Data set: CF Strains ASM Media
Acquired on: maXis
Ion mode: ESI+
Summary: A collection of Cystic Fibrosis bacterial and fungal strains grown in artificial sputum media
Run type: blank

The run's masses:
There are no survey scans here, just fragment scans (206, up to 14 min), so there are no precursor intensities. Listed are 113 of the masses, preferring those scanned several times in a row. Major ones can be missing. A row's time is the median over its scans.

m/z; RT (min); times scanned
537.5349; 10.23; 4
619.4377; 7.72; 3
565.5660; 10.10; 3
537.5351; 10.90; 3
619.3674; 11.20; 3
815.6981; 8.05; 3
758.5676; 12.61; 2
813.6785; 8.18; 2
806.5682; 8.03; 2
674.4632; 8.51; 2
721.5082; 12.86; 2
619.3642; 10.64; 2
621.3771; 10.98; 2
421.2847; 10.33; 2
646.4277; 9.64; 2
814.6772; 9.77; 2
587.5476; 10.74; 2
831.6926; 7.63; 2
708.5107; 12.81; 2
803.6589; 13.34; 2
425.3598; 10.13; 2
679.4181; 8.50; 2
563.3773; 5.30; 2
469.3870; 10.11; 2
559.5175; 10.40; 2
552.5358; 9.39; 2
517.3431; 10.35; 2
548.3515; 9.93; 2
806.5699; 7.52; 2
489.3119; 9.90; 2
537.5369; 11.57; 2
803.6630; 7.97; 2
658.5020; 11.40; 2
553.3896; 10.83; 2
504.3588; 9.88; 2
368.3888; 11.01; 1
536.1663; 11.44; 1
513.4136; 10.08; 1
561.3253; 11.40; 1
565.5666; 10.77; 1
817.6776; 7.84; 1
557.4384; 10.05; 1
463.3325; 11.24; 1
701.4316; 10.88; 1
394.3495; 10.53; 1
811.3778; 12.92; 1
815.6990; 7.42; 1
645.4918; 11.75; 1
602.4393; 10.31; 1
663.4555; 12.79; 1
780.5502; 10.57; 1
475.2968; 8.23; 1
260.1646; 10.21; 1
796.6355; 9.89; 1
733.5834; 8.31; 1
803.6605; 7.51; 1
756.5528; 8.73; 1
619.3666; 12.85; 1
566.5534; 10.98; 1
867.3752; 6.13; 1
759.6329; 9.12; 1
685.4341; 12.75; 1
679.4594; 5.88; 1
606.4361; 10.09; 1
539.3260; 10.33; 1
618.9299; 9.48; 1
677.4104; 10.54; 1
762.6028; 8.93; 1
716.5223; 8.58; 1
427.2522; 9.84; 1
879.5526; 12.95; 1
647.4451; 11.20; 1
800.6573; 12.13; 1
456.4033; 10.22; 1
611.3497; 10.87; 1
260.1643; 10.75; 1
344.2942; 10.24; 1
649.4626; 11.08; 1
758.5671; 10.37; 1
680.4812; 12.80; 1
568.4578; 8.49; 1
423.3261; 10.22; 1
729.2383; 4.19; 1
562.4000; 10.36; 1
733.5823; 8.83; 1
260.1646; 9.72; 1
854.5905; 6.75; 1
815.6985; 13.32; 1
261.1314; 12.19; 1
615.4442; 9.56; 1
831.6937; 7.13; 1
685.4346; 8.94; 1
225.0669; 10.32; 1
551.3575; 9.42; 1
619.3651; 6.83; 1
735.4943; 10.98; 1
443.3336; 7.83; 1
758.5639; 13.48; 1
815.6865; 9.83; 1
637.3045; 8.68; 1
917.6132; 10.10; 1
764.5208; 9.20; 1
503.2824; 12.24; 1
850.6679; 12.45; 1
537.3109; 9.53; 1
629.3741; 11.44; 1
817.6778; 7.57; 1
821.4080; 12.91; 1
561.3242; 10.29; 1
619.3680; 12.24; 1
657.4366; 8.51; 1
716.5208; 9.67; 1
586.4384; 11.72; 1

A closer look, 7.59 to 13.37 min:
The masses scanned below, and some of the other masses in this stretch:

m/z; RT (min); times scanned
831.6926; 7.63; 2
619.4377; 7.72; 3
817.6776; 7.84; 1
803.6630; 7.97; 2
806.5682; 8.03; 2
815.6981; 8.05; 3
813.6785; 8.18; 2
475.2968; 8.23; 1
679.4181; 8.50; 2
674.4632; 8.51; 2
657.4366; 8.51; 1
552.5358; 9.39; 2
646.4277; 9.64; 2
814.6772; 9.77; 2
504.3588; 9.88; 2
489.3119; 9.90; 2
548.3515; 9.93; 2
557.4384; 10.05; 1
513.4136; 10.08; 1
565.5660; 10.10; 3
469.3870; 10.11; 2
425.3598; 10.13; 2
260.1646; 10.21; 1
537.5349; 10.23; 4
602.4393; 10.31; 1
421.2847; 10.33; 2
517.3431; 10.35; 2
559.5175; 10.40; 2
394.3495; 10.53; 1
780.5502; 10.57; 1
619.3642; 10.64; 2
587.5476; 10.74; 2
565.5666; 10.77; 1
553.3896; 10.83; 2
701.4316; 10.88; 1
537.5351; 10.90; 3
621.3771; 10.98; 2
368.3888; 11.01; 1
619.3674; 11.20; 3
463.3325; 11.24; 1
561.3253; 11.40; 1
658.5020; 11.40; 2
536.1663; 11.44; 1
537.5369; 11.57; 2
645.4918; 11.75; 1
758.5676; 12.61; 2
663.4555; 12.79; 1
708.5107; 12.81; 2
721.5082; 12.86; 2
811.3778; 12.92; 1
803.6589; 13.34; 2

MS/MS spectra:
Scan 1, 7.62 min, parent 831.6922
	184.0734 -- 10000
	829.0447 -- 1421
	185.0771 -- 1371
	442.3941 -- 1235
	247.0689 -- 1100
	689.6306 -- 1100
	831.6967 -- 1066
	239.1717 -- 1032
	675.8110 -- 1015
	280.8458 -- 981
Best ion formula, uncertain: C47H96N2O7P+.

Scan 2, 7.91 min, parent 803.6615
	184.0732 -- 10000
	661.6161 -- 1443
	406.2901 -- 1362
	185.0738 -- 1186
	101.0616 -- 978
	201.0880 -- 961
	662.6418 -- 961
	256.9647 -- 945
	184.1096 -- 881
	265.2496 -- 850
Best ion formula, uncertain: C45H92N2O7P+.

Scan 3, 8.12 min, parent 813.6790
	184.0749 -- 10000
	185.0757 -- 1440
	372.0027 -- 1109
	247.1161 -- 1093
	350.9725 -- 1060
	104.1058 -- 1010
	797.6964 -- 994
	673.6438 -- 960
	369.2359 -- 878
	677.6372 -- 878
A weak lead: SM 42:2;O2, C47H93N2O6P, [M+H]+.

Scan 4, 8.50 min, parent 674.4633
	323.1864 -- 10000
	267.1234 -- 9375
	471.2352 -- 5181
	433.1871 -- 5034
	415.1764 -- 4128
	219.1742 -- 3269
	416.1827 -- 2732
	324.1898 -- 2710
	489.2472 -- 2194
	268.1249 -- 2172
[M+NH4]+ of C39H60O8, probably CC(C)(C)c1cc(CCC(=O)OCC(CO)(CO)COC(=O)CCc2cc(C(C)(C)C)c(O)c(C(C)(C)C)c2)cc(C(C)(C)C)c1O. This scan alone may not settle the call.
Chance of each structure for C39H60O8 [M+NH4]+: CC(C)(C)c1cc(CCC(=O)OCC(CO)(CO)COC(=O)CCc2cc(C(C)(C)C)c(O)c(C(C)(C)C)c2)cc(C(C)(C)C)c1O 0.73 | other 0.27

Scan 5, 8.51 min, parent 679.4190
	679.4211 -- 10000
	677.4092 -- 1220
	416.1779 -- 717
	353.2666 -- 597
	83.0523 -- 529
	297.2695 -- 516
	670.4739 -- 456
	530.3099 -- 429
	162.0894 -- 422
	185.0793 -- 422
Appears at about the same time as scan 4, and together they fit one molecule, C39H60O8, as [M+NH4]+ there and [M+Na]+ here. So this ion is probably C39H60NaO8+.

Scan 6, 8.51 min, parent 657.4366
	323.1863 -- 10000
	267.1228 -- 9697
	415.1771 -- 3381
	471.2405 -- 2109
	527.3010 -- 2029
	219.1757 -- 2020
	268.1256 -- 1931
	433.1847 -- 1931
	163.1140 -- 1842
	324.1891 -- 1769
Elutes with scan 4, and together they fit one molecule, C39H60O8, as [M+NH4]+ there and [M+H]+ here. Tentatively CC(C)(C)c1cc(CCC(=O)OCC(CO)(CO)COC(=O)CCc2cc(C(C)(C)C)c(O)c(C(C)(C)C)c2)cc(C(C)(C)C)c1O (C39H60O8, [M+H]+).
Chance of each structure for C39H60O8 [M+H]+: CC(C)(C)c1cc(CCC(=O)OCC(CO)(CO)COC(=O)CCc2cc(C(C)(C)C)c(O)c(C(C)(C)C)c2)cc(C(C)(C)C)c1O 0.63 | CC(C)(C)c1cc(CCC(=O)OCC(C)(COC(=O)CCc2cc(C(C)(C)C)c(O)c(C(C)(C)C)c2)C(O)O)cc(C(C)(C)C)c1O 0.07 | other 0.30

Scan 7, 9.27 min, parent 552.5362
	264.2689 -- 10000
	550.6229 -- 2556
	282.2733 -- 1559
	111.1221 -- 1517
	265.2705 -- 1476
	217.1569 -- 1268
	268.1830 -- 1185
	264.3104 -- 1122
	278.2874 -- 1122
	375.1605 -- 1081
C35H70NO3+; most likely C35H69NO3 as [M+H]+. No structure assigned.

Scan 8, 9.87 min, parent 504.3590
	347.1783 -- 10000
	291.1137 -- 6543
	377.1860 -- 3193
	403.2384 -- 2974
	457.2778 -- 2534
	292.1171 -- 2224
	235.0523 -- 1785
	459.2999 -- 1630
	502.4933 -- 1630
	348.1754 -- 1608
Losses from the precursor: C2H7N to 459.2999.

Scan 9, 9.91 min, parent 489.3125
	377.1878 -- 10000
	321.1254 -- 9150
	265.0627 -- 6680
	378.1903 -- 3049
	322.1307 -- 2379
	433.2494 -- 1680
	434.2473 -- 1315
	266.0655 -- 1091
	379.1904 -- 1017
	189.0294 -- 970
Losses from the precursor: C4H8 to 433.2494. Best ion formula, uncertain: C29H46O4P+. This scan alone may not settle the call.

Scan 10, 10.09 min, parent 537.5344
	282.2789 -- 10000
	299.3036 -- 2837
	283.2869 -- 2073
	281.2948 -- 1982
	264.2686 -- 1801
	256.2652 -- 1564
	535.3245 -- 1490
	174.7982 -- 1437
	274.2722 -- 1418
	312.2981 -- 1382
C34H69N2O2+; most likely C34H68N2O2 as [M+H]+. No structure assigned. This scan alone may not settle the call.
Chance of each structure for C34H68N2O2 [M+H]+: N-[2-(hexadecanoylamino)ethyl]hexadecanamide, CCCCCCCCCCCCCCCC(=O)NCCNC(=O)CCCCCCCCCCCCCCC 0.24 | other 0.76

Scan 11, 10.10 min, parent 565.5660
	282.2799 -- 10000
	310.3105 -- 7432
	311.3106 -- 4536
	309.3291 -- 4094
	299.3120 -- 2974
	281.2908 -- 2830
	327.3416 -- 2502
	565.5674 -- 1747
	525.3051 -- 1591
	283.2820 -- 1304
Best ion formula, uncertain: C36H73N2O2+.
Chance of each structure for C36H72N2O2 [M+H]+: N-[2-(hexadecanoylamino)ethyl]octadecanamide, CCCCCCCCCCCCCCCCCC(=O)NCCNC(=O)CCCCCCCCCCCCCCC 0.37 | N-[4-(hexadecanoylamino)butyl]hexadecanamide, CCCCCCCCCCCCCCCC(=O)NCCCCNC(=O)CCCCCCCCCCCCCCC 0.06 | other 0.57

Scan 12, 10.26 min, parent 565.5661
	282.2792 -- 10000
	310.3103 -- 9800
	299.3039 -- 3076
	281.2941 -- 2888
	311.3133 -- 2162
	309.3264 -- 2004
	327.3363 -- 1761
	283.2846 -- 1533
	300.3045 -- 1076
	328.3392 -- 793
[M+H]+ of C36H72N2O2; probably N-[2-(hexadecanoylamino)ethyl]octadecanamide, CCCCCCCCCCCCCCCCCC(=O)NCCNC(=O)CCCCCCCCCCCCCCC or a near isomer.

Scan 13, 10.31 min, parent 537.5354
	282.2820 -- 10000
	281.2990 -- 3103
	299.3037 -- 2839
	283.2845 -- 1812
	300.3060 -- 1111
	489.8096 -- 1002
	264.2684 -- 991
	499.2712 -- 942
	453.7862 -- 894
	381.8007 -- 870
Best ion formula, uncertain: C34H69N2O2+. This scan alone may not settle the call. Some main peaks are unassigned, so the spectrum may be mixed.

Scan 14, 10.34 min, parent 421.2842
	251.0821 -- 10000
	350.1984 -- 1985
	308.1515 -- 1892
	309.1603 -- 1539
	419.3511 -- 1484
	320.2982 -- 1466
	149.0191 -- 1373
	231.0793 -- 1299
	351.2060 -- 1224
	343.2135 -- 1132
Best ion formula, uncertain: C27H37N2O2+.
Chance of each structure for C27H36N2O2 [M+H]+: CCCCC(CC)CNc1ccc(NCCC(C)C)c2c1C(=O)c1ccccc1C2=O 0.19 | 1-(2-ethylhexylamino)-4-(pentylamino)anthracene-9,10-dione, CCCCCNc1ccc(NCC(CC)CCCC)c2c1C(=O)c1ccccc1C2=O 0.16 | other 0.65

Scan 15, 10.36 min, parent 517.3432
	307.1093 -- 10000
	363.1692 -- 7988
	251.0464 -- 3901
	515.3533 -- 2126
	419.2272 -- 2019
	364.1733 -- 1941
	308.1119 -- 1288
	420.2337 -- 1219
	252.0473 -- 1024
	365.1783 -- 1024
Best ion formula, uncertain: C31H50O4P+. This ion alone may not settle the call.

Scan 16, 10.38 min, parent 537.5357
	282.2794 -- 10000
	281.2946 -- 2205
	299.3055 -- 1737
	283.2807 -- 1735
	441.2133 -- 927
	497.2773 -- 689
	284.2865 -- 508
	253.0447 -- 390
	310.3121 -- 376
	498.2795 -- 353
[M+H]+ of C34H68N2O2; a weak lead is N-[2-(hexadecanoylamino)ethyl]hexadecanamide, CCCCCCCCCCCCCCCC(=O)NCCNC(=O)CCCCCCCCCCCCCCC or something close to it.

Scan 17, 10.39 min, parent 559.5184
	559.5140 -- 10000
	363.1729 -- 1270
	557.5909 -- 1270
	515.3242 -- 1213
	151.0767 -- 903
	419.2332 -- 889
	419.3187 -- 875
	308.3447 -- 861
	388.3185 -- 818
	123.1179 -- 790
Best ion formula, uncertain: C34H68N2NaO2+. This ion alone may not settle the call.

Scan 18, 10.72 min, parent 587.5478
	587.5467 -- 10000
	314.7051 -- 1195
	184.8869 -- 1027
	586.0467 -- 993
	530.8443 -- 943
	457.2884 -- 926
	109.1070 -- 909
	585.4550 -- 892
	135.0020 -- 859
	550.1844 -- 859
Best ion formula, uncertain: C36H72N2NaO2+. This ion alone may not settle the call.

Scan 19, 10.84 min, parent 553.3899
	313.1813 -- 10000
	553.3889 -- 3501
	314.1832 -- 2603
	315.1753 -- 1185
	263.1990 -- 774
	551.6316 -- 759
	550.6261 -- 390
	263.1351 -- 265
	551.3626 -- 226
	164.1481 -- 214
Best ion formula, uncertain: C30H58NaO5S+.
Chance of each structure for C30H58O5S [M+Na]+: Didodecyl 3,3'-sulphinylbispropionate, CCCCCCCCCCCCOC(=O)CC[S+]([O-])CCC(=O)OCCCCCCCCCCCC 0.37 | other 0.63

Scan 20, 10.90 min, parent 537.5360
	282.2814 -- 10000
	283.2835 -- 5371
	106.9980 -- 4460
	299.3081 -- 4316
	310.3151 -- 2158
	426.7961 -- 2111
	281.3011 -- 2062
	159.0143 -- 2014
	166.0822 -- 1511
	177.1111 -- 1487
Best ion formula, uncertain: C34H69N2O2+. Some main peaks are unassigned, so the spectrum may be mixed.

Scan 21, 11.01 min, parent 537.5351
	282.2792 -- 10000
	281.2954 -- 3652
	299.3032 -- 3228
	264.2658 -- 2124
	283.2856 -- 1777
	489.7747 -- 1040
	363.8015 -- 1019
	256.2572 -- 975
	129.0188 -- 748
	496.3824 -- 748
Best ion formula, uncertain: C34H69N2O2+.
Chance of each structure for C34H68N2O2 [M+H]+: N-[2-(hexadecanoylamino)ethyl]hexadecanamide, CCCCCCCCCCCCCCCC(=O)NCCNC(=O)CCCCCCCCCCCCCCC 0.27 | 2-hexyl-N-[2-(2-hexyldecanoylamino)ethyl]decanamide, CCCCCCCCC(CCCCCC)C(=O)NCCNC(=O)C(CCCCCC)CCCCCCCC 0.03 | other 0.70

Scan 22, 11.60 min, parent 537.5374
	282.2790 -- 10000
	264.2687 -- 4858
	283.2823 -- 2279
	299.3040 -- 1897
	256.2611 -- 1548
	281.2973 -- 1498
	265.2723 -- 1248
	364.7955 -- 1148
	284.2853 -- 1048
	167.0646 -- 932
Best ion formula, uncertain: C34H69N2O2+.
Chance of each structure for C34H68N2O2 [M+H]+: N-[2-(hexadecanoylamino)ethyl]hexadecanamide, CCCCCCCCCCCCCCCC(=O)NCCNC(=O)CCCCCCCCCCCCCCC 0.29 | other 0.71

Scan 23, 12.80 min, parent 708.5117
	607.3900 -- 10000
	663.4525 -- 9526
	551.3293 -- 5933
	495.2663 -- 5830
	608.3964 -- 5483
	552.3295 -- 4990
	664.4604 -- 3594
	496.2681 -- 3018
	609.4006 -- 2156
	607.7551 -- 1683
Losses from the precursor: C2H7N to 663.4525.

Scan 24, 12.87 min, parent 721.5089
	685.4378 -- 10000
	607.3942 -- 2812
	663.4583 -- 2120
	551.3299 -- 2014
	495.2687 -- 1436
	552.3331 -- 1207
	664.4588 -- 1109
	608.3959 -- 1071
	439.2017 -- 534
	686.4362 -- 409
Best ion formula, uncertain: C44H70N2O4P+. This ion alone may not settle the call.

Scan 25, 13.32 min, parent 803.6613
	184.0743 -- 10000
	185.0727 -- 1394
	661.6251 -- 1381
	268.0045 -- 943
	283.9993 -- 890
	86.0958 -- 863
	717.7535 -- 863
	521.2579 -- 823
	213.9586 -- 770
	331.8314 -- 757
Best ion formula, uncertain: C45H92N2O7P+.

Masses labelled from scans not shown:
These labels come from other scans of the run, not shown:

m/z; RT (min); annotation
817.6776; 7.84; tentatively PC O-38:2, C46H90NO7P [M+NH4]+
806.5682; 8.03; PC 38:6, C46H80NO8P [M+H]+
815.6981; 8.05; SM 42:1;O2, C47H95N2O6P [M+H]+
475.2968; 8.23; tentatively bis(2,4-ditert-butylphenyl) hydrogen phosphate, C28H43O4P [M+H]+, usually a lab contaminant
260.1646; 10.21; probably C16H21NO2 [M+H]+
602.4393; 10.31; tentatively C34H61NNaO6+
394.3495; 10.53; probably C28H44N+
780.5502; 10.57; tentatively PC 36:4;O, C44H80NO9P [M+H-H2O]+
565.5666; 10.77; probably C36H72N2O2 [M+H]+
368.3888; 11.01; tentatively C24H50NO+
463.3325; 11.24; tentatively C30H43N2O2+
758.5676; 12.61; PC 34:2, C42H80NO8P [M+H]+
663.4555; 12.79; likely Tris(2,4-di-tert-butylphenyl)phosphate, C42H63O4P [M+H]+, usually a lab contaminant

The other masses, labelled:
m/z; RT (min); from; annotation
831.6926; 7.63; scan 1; tentatively C47H96N2O7P+
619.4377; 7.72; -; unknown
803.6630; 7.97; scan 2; tentatively C45H92N2O7P+
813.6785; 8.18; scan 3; tentatively SM 42:2;O2, C47H93N2O6P [M+H]+
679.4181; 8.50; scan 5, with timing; probably [M+Na]+ of the molecule that gives 674.4632 (C39H60O8), usually a lab contaminant
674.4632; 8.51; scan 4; likely CC(C)(C)c1cc(CCC(=O)OCC(CO)(CO)COC(=O)CCc2cc(C(C)(C)C)c(O)c(C(C)(C)C)c2)cc(C(C)(C)C)c1O, C39H60O8 [M+NH4]+, usually a lab contaminant
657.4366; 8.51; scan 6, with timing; probably [M+H]+ of the molecule that gives 674.4632 (C39H60O8), usually a lab contaminant
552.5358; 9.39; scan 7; probably C35H69NO3 [M+H]+
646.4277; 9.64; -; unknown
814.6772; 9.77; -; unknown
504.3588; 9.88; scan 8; unknown
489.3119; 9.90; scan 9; tentatively C29H46O4P+
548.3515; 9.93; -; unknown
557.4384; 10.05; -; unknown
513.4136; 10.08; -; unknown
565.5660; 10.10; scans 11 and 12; likely N-[2-(hexadecanoylamino)ethyl]octadecanamide or an isomer, C36H72N2O2 [M+H]+, usually a lab contaminant
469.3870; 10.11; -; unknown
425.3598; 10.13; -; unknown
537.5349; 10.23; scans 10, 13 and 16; tentatively N-[2-(hexadecanoylamino)ethyl]hexadecanamide or an isomer, C34H68N2O2 [M+H]+, usually a lab contaminant
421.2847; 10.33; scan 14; tentatively C27H37N2O2+
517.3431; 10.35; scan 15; tentatively C31H50O4P+
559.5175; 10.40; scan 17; tentatively C34H68N2NaO2+
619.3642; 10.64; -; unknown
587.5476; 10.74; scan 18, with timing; probably [M+Na]+ of the molecule that gives 565.5666 (C36H72N2O2)
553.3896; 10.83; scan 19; tentatively C30H58NaO5S+
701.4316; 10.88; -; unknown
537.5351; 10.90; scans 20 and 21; tentatively C34H69N2O2+ (the spectrum may be mixed)
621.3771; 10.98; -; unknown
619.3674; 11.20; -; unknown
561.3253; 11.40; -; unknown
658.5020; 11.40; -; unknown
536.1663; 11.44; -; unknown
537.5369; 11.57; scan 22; tentatively C34H69N2O2+
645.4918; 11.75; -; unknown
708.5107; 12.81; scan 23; unknown
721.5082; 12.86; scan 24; tentatively C44H70N2O4P+
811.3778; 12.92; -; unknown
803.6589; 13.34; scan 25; tentatively C45H92N2O7P+

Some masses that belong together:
- At 8.51 min, 3 masses probably come from one molecule, likely CC(C)(C)c1cc(CCC(=O)OCC(CO)(CO)COC(=O)CCc2cc(C(C)(C)C)c(O)c(C(C)(C)C)c2)cc(C(C)(C)C)c1O (C39H60O8), usually a lab contaminant: 674.4632 [M+NH4]+, 657.4366 [M+H]+ and 679.4181 [M+Na]+.
- At 10.77 min, 2 masses probably come from one molecule, C36H72N2O2: 565.5666 [M+H]+ and 587.5476 [M+Na]+.